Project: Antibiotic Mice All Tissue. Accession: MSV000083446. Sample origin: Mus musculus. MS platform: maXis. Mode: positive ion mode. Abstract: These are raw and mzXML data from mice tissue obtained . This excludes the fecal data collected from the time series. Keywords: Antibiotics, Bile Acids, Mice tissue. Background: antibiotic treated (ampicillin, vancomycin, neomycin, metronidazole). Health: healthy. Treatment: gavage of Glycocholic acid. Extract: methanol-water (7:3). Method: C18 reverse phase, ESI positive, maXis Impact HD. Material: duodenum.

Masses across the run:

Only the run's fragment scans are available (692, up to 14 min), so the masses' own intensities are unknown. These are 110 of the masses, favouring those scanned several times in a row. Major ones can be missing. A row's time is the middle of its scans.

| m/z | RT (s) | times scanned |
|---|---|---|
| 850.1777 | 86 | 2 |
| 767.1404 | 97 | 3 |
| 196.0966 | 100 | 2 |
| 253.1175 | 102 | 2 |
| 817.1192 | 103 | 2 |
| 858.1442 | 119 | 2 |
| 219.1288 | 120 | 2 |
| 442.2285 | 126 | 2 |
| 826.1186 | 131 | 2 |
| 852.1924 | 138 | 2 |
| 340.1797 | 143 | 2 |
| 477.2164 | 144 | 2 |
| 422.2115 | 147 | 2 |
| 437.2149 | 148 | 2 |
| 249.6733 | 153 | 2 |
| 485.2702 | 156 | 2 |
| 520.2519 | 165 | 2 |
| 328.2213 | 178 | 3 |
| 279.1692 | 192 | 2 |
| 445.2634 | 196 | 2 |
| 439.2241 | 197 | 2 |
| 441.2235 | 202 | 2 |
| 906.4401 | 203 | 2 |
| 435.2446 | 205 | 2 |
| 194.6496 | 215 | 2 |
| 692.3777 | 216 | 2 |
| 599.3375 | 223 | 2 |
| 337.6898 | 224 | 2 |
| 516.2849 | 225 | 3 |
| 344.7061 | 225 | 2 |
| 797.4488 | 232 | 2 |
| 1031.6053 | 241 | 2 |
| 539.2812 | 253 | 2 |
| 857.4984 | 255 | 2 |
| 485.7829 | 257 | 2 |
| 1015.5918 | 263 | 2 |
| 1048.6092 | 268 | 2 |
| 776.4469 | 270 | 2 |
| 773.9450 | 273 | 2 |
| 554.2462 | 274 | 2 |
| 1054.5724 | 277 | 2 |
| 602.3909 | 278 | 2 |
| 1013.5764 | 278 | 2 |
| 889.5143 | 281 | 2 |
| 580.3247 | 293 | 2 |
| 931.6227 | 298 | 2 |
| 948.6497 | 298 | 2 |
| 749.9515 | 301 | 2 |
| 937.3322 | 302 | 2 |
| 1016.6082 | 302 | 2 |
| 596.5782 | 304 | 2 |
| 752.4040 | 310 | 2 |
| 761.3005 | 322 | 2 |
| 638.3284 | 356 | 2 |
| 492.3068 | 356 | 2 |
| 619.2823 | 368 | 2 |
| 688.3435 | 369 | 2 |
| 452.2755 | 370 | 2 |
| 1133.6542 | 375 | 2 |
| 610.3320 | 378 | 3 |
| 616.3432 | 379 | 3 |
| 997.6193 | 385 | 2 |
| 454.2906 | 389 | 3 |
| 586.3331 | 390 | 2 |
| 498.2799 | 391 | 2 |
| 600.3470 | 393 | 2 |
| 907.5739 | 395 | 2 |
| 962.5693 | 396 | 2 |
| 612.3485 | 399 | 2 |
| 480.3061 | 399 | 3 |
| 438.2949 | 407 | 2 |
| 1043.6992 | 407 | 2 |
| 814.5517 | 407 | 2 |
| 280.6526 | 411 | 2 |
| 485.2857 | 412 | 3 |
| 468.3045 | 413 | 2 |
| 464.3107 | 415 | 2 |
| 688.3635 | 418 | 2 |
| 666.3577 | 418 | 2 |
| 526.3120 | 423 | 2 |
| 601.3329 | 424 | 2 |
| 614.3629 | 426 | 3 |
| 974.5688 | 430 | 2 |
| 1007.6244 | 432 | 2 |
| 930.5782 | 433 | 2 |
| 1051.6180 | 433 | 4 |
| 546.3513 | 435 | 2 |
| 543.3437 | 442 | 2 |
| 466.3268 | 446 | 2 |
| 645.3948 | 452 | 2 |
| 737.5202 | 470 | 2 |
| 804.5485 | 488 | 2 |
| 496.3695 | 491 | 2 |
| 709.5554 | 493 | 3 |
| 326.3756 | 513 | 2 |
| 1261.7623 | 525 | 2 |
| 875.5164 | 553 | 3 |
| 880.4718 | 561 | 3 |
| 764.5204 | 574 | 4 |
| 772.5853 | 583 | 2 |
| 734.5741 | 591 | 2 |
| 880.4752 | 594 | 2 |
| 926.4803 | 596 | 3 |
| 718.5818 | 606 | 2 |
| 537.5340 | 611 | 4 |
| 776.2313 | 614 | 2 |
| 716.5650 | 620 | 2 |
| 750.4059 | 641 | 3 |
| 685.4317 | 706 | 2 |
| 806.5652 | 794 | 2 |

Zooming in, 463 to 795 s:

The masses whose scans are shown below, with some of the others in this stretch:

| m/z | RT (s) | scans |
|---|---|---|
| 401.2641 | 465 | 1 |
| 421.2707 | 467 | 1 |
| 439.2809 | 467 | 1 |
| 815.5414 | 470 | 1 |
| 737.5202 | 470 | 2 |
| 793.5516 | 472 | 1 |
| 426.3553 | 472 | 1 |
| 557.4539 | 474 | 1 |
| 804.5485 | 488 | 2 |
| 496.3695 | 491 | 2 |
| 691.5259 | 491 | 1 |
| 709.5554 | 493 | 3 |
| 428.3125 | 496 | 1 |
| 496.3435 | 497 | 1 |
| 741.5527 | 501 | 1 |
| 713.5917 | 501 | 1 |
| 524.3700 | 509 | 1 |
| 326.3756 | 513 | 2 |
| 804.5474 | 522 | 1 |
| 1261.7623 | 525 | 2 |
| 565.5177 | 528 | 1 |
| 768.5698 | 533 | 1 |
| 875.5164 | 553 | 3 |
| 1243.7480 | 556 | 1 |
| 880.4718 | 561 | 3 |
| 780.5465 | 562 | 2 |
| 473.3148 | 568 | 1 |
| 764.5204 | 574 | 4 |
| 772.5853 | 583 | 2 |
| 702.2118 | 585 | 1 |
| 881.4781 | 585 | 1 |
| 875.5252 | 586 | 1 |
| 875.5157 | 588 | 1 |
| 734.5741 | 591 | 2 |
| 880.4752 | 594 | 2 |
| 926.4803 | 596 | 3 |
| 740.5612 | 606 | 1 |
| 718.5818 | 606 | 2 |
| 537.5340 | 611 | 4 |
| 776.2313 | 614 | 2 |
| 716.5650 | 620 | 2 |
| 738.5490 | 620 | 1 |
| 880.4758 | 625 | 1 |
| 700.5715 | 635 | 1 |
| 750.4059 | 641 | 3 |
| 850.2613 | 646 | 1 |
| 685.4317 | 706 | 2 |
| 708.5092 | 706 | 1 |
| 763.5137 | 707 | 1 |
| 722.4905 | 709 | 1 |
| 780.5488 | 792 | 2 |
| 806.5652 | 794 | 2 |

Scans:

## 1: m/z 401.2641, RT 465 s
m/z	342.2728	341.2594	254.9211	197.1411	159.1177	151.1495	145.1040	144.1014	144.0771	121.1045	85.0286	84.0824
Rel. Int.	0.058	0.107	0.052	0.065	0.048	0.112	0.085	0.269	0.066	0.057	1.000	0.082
A weak lead: MG 20:4, C23H38O4, [M+Na]+. Another ion of the same compound would help confirm this. Estimated probability 0.63.
Peaks: m/z 85.0286 C4H5O2+

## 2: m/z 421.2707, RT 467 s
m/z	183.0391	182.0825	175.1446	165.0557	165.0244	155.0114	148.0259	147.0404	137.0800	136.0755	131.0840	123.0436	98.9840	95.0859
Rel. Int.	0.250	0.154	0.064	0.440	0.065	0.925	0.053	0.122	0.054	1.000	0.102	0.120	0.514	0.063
Small ions: 136.0755 C8H10NO+, 123.0436 C7H7O2+. Often a marker: 136.0755 (tyrosine immonium); isomers are possible. Formula: undetermined. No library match.

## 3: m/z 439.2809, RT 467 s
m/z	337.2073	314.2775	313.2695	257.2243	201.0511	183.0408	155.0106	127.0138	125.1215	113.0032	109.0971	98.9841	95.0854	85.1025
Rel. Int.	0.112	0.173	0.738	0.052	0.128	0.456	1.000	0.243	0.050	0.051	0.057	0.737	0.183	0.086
Composition C21H44O7P+; not identified further. This scan alone may not settle the call.

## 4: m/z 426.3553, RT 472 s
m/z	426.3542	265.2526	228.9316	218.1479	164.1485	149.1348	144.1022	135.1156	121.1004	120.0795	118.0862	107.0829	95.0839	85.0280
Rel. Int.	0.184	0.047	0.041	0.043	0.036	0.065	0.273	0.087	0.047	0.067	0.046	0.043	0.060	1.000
Composition C25H48NO4+; not identified further. This scan alone may not settle the call. Estimated probability 0.96.
Peaks: m/z 426.3542 precursor | m/z 135.1156 C10H15+ | m/z 121.1004 C9H13+ | m/z 120.0795 C8H10N+ | m/z 118.0862 C5H12NO2+ | m/z 85.0280 C4H5O2+

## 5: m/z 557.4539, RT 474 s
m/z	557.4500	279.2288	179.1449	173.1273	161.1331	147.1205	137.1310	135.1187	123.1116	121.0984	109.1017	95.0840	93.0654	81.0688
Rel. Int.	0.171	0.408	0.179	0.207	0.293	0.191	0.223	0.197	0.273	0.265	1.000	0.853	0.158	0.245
Composition C36H61O4+; not identified further. This scan alone may not settle the call. Some main peaks are unassigned, so the spectrum may be mixed.

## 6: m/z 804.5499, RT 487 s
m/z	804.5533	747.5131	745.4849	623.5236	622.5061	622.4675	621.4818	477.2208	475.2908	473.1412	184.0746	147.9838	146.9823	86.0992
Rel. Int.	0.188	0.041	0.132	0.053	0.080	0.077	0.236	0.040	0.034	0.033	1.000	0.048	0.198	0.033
Probably PC 38:7, C46H78NO8P, as [M+H]+. Estimated probability 0.87.
Peaks: m/z 804.5533 precursor | m/z 184.0746 C12H10NO+

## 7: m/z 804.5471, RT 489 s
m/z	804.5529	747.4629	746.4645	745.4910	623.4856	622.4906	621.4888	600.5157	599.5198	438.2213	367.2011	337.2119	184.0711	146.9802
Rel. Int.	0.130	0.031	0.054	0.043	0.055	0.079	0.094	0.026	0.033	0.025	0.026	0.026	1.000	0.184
Composition C46H79NO8P+; not identified further. Estimated probability 0.94. Likely class: Glycerophospholipids.
Peaks: m/z 804.5529 precursor | m/z 622.4906 C37H69NO4P+ (loss of C9H10O4)

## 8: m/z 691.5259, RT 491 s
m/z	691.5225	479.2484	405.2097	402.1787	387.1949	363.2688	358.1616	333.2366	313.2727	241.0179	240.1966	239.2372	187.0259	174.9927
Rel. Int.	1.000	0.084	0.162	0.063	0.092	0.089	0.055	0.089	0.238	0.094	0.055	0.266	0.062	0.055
Ion formula probably C38H76O8P+.

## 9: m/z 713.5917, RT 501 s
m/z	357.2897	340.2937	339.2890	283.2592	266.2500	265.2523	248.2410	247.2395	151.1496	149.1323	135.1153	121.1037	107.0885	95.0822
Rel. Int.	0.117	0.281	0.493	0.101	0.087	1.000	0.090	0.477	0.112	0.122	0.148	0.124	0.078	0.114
Composition C42H81O8+; not identified further. Estimated probability 0.96. Likely class: Glycerolipids.
Peaks: m/z 339.2890 C21H39O3+ | m/z 265.2523 C18H33O+ | m/z 149.1323 C11H17+ | m/z 135.1153 C10H15+

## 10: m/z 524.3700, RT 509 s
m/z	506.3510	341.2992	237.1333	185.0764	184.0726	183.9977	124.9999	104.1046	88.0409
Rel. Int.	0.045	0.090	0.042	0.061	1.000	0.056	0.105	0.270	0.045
Lipid LPC 18:0 (C26H54NO7P, [M+H]+), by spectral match. Belongs to lysophosphatidylcholine.
Peaks: m/z 184.0726 C5H15NO4P+ | m/z 124.9999 C2H6O4P+

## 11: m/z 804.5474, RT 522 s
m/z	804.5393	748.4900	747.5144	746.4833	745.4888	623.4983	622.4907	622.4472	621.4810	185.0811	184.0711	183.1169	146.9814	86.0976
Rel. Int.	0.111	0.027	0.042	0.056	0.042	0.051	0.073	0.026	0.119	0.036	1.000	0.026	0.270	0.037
Composition C46H79NO8P+; not identified further. Estimated probability 0.94. Likely class: Glycerophospholipids.
Peaks: m/z 622.4907 C37H69NO4P+ (loss of C9H10O4) | m/z 621.4810 C34H70O7P+ (loss of C12H9NO)

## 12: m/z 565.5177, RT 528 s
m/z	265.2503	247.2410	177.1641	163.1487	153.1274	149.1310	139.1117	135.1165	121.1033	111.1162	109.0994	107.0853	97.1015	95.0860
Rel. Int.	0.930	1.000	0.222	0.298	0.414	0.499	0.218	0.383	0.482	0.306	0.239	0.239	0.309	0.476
Ion formula probably C36H69O4+. This scan alone may not settle the call. Estimated probability 0.87.
Peaks: m/z 265.2503 C18H33O+ | m/z 247.2410 C18H31+ | m/z 153.1274 C10H17O+ | m/z 149.1310 C11H17+ | m/z 139.1117 C9H15O+ | m/z 135.1165 C10H15+ | m/z 111.1162 C8H15+ | m/z 107.0853 C8H11+ | m/z 97.1015 C7H13+

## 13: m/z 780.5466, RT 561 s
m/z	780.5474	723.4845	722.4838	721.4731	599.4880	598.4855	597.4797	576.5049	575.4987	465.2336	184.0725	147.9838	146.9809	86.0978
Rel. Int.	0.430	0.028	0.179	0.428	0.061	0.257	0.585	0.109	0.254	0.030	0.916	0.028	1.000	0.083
Ion formula probably C42H80NNaO8P+. Estimated probability 0.62. Likely class: Glycerophospholipids.
Peaks: m/z 780.5474 precursor | m/z 722.4838 C39H72NaO8P+• | m/z 721.4731 C39H71NaO8P+ (loss of C3H9N) | m/z 146.9809 C2H5NaO4P+

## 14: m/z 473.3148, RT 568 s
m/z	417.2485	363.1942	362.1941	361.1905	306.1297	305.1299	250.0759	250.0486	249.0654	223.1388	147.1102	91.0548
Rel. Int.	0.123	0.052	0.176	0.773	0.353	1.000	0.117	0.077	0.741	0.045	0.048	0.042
Ion C29H46O3P+, likely [M+H]+ of C29H45O3P; structure open.

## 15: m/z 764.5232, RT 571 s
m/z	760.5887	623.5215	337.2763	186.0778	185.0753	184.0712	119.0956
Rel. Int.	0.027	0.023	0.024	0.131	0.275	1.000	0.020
Composition C43H75NO8P+; not identified further. Estimated probability 0.99. Likely class: Glycerophospholipids.

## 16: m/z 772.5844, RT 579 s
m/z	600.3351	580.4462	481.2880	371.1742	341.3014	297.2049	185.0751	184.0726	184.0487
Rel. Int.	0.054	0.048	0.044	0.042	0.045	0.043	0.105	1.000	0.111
Level 4: C43H83NO8P+.
Peaks: m/z 580.4462 C34H63NO4P+ (loss of C9H20O4) | m/z 481.2880 C23H46O8P+ | m/z 371.1742 C22H28O3P+ | m/z 297.2049 C17H29O4+ | m/z 184.0726 C5H15NO4P+

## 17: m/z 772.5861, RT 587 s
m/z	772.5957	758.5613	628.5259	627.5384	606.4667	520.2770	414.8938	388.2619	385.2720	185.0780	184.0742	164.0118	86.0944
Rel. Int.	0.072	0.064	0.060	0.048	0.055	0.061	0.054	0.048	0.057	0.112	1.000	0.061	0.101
Ion C43H83NO8P+, likely [M+H]+ of C43H82NO8P; structure open. Estimated probability 0.95. Likely class: Glycerophospholipids.
Peaks: m/z 628.5259 C40H70NO4+ | m/z 388.2619 C27H34NO+ | m/z 385.2720 C25H37O3+

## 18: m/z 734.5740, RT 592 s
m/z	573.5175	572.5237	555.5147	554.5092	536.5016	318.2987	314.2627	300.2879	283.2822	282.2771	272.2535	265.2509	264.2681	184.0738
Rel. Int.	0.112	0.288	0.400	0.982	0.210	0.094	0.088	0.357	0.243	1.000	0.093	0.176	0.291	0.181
Ion C40H80NO10+, likely [M+H]+ of C40H79NO10; structure open. Estimated probability 0.99. Likely class: Sphingolipids.
Peaks: m/z 572.5237 C34H70NO5+ (loss of C6H10O5) | m/z 554.5092 C34H68NO4+ (loss of C6H12O6) | m/z 536.5016 C34H66NO3+ (loss of C6H14O7) | m/z 318.2987 C18H40NO3+ | m/z 300.2879 C18H38NO2+ | m/z 282.2771 C18H36NO+ | m/z 265.2509 C18H33O+ | m/z 264.2681 C18H34N+

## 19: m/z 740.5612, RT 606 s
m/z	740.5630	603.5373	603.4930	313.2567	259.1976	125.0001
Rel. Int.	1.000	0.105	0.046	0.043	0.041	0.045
[M+Na]+ of HexCer 34:0;O3, C40H79NO9. Another ion of the same compound would help confirm this. Estimated probability 0.93.

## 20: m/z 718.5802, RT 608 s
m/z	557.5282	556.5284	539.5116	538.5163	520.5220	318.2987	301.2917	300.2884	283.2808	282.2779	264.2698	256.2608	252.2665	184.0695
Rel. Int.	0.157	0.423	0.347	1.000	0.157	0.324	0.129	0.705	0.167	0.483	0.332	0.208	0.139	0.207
Elutes with scan 19, and the two masses fit one molecule, C40H79NO9, as [M+Na]+ there and [M+H]+ here. That would make the ion C40H80NO9+.
Peaks: m/z 557.5282 C38H69O2+ | m/z 556.5284 C34H70NO4+ (loss of C6H10O5) | m/z 538.5163 C34H68NO3+ (loss of C6H12O6) | m/z 318.2987 C18H40NO3+ | m/z 300.2884 C18H38NO2+ | m/z 282.2779 C18H36NO+ | m/z 252.2665 C17H34N+

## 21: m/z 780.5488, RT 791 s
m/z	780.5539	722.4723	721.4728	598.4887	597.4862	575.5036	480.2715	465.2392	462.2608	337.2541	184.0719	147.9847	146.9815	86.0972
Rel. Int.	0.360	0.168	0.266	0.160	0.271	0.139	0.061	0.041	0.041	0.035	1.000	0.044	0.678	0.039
Composition C42H80NNaO8P+; not identified further. Estimated probability 0.98. Likely class: Glycerophospholipids.
Peaks: m/z 780.5539 precursor | m/z 722.4723 C38H70NNaO8P+ (loss of C4H10) | m/z 721.4728 C39H71NaO8P+ (loss of C3H9N) | m/z 598.4887 C33H70NNaO4P+ (loss of C9H10O4) | m/z 597.4862 C39H65O4+ | m/z 575.5036 C40H65NO+• | m/z 480.2715 C22H43NO8P+ | m/z 462.2608 C22H41NO7P+ | m/z 146.9815 C2H5NaO4P+

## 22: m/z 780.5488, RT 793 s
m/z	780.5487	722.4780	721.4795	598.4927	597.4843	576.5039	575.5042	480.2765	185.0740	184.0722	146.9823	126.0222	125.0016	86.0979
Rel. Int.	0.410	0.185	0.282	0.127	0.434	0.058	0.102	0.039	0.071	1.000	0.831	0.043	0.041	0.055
Composition C42H80NNaO8P+; not identified further. Estimated probability 0.98. Likely class: Glycerophospholipids.
Peaks: m/z 780.5487 precursor | m/z 575.5042 C40H65NO+•

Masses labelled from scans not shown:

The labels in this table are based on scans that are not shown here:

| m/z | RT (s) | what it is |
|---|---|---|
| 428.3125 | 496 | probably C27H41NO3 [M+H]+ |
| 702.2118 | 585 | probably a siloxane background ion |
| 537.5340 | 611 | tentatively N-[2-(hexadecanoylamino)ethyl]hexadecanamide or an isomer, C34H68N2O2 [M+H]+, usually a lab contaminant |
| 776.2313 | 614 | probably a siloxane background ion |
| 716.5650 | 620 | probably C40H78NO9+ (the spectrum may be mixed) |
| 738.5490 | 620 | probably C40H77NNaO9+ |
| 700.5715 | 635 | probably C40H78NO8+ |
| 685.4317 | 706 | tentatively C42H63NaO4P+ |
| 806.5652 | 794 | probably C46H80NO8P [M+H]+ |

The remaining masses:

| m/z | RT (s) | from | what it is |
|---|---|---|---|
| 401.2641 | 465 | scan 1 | tentatively MG 20:4, C23H38O4 [M+Na]+ |
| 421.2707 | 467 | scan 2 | unlabelled |
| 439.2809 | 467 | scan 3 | probably C21H44O7P+ |
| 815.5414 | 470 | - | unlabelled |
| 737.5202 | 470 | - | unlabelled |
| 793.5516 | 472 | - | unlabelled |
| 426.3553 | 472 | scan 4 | probably C25H48NO4+ |
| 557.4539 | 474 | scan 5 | probably C36H61O4+ (the spectrum may be mixed) |
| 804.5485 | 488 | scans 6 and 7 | likely PC 38:7, C46H78NO8P [M+H]+ |
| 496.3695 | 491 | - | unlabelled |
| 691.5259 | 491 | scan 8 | tentatively C38H76O8P+ |
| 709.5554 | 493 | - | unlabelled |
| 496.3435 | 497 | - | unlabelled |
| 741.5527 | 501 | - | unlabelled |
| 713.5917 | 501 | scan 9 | C42H81O8+ |
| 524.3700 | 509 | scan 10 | putatively LPC 18:0, C26H54NO7P [M+H]+ |
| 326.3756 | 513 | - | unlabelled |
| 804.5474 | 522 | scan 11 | C46H79NO8P+ |
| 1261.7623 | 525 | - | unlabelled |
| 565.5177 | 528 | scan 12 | tentatively C36H69O4+ |
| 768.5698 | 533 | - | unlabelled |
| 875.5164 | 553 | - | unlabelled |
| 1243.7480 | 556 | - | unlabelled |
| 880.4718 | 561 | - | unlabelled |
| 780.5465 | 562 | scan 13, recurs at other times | tentatively C42H80NNaO8P+ (perhaps background, or a peak's tail) |
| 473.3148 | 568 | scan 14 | probably C29H45O3P [M+H]+ |
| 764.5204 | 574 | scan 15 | C43H75NO8P+ |
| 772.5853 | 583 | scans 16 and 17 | probably C43H82NO8P [M+H]+ |
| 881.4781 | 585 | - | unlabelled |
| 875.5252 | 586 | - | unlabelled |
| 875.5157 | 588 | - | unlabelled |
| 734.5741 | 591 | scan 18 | probably C40H79NO10 [M+H]+ |
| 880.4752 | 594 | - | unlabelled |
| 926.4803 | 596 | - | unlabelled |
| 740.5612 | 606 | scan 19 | likely HexCer 34:0;O3, C40H79NO9 [M+Na]+ |
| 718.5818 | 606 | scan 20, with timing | probably [M+H]+ of the molecule that gives 740.5612 (likely HexCer 34:0;O3) |
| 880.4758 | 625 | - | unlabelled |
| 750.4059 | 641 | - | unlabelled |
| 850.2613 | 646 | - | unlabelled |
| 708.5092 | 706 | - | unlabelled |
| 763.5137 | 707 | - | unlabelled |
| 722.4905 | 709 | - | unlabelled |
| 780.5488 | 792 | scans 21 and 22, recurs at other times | C42H80NNaO8P+ (perhaps background, or a peak's tail) |

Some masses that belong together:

- At 606 s, 2 masses probably come from one molecule, likely HexCer 34:0;O3 (C40H79NO9): 740.5612 [M+Na]+ and 718.5818 [M+H]+.